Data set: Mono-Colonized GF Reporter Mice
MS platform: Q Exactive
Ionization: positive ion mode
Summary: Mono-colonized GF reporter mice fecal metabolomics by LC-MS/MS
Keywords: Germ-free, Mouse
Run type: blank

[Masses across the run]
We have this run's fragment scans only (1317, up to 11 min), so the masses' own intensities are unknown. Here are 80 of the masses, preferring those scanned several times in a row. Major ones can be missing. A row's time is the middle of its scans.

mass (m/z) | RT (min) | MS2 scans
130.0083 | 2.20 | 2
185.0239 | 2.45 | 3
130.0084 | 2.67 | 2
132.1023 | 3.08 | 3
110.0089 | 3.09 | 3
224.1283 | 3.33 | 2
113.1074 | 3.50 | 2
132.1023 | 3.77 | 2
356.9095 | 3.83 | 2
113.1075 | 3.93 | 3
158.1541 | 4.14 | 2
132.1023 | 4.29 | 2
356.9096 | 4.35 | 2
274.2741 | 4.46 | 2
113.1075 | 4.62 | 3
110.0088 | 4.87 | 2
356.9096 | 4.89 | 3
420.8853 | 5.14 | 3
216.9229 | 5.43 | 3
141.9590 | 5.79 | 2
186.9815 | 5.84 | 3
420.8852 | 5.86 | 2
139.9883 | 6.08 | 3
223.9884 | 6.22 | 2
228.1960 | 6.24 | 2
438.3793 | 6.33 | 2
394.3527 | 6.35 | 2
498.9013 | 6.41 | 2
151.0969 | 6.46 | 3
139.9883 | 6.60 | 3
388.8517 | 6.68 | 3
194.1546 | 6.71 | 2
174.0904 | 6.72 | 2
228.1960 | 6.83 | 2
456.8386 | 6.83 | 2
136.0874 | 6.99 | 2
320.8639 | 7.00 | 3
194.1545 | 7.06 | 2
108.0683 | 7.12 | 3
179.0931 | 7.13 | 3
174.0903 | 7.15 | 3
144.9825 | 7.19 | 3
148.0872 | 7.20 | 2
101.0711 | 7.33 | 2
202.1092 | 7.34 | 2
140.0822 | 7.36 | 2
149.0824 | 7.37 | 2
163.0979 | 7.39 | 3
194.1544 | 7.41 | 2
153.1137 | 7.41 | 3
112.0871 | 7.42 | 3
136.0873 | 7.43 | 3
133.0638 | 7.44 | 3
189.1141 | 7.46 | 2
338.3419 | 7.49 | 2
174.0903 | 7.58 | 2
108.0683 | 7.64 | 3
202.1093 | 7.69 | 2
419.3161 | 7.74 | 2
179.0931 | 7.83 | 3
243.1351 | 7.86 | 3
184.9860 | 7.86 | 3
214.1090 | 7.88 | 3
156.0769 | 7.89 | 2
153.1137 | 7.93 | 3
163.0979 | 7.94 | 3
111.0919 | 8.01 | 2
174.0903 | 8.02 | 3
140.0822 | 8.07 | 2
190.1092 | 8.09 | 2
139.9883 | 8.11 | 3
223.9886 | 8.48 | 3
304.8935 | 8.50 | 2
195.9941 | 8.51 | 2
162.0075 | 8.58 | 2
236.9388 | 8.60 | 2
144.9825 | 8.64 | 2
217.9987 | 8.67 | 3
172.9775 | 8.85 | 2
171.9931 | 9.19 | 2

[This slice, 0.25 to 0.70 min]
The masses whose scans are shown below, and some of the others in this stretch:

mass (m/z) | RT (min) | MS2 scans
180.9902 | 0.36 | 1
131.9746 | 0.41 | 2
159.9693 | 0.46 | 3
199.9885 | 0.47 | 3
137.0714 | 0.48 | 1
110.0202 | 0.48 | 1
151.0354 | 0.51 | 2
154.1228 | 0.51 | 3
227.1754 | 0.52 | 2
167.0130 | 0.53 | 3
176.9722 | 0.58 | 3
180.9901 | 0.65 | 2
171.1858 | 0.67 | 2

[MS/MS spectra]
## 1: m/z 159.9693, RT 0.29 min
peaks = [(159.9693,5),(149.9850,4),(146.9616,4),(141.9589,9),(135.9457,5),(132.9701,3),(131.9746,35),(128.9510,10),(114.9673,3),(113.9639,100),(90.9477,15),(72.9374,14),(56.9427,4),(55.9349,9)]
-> Likely inorganic or metal-containing ion. (p = 0.80)

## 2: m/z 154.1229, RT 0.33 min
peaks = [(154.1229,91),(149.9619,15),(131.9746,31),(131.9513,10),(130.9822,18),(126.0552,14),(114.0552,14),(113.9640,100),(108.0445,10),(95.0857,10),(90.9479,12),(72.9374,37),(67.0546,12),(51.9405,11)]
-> Best ion formula, uncertain: C9H16NO+. This scan alone may not settle the call. Some main peaks are unassigned, so the spectrum may be mixed.

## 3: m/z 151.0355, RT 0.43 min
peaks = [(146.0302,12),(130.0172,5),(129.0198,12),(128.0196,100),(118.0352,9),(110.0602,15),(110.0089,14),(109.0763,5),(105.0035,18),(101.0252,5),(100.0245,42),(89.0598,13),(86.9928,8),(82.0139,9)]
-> Reads as magnesium adduct ion (MgC5H7N2O2+). (p = 0.79)

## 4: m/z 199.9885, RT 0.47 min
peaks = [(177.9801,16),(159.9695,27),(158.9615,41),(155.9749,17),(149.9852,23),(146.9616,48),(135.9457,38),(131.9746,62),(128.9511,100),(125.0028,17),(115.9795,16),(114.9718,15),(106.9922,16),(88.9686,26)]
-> Likely inorganic or metal-containing ion. (p = 0.80)

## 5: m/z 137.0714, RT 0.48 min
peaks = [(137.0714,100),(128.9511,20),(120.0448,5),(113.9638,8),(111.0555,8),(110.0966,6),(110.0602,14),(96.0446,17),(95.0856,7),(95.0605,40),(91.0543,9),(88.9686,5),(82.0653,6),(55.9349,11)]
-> Best ion formula, uncertain: C7H9N2O+. This scan alone may not settle the call. (p = 0.89).
Annotated peaks: m/z 82.0653 C5H8N+ loss of C2HNO | m/z 95.0605 C5H7N2+ loss of C2H2O | m/z 96.0446 C5H6NO+ loss of C2H3N | m/z 110.0602 C6H8NO+ loss of HCN | m/z 111.0555 C5H7N2O+ loss of C2H2 | m/z 120.0448 C7H6NO+ loss of NH3 | m/z 137.0714 precursor

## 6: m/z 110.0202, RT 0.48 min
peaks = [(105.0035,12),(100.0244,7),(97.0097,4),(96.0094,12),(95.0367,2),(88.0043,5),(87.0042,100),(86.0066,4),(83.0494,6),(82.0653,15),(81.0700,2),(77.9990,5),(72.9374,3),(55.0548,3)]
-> Likely inorganic or metal-containing ion. (p = 0.91)

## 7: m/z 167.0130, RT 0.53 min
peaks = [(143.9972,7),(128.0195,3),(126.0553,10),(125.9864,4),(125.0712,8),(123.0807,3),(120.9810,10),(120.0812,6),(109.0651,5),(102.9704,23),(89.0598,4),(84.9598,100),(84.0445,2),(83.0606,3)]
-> Likely inorganic or metal-containing ion. (p = 0.80)

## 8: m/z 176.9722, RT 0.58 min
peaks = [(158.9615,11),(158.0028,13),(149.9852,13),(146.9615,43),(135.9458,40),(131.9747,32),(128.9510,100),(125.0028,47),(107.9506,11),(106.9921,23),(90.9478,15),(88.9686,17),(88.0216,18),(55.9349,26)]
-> Likely inorganic or metal-containing ion. (p = 0.80)

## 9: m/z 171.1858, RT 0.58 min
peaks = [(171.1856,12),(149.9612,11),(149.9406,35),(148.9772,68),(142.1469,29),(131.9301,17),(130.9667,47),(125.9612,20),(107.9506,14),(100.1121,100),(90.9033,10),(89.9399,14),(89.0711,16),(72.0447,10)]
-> Likely formula C10H22N2 ([M+H]+, ion C10H23N2+). Some main peaks are unassigned, so the spectrum may be mixed.

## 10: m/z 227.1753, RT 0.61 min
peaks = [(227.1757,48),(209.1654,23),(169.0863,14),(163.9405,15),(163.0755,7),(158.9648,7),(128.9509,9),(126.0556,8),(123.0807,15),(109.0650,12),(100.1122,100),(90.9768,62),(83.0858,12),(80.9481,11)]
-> Best ion formula, uncertain: C12H23N2O2+. (p = 0.81).
Structure candidates for C12H22N2O2 [M+H]+, most likely first: 1,8-diazacyclotetradecane-2,7-dione, O=C1CCCCC(=O)NCCCCCCN1 (0.23) | other (0.77)
Annotated peaks: m/z 83.0858 C6H11+ | m/z 100.1122 C6H14N+ | m/z 109.0650 C7H9O+ | m/z 123.0807 C8H11O+ | m/z 126.0556 C6H8NO2+ | m/z 209.1654 C12H21N2O+ loss of H2O | m/z 227.1757 precursor

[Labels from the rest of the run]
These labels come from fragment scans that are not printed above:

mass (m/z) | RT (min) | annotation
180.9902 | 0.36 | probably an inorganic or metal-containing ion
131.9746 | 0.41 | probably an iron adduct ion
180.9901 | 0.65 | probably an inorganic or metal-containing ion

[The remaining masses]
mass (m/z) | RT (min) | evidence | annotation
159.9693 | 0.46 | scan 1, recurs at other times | probably an inorganic or metal-containing ion (perhaps background, or a peak's tail)
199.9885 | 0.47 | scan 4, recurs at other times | probably an inorganic or metal-containing ion (perhaps background, or a peak's tail)
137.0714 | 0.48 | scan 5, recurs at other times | tentatively C7H9N2O+ (perhaps background, or a peak's tail)
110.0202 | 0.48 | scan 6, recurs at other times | probably an inorganic or metal-containing ion (perhaps background, or a peak's tail)
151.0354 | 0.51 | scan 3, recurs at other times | probably a magnesium adduct ion (perhaps background, or a peak's tail)
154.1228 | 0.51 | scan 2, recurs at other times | tentatively C9H16NO+ (the spectrum may be mixed) (perhaps background, or a peak's tail)
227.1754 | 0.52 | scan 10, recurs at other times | tentatively C12H23N2O2+ (perhaps background, or a peak's tail)
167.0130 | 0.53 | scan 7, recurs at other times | probably an inorganic or metal-containing ion (perhaps background, or a peak's tail)
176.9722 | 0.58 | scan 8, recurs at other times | probably an inorganic or metal-containing ion (perhaps background, or a peak's tail)
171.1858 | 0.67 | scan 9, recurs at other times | probably C10H22N2 [M+H]+ (the spectrum may be mixed) (perhaps background, or a peak's tail)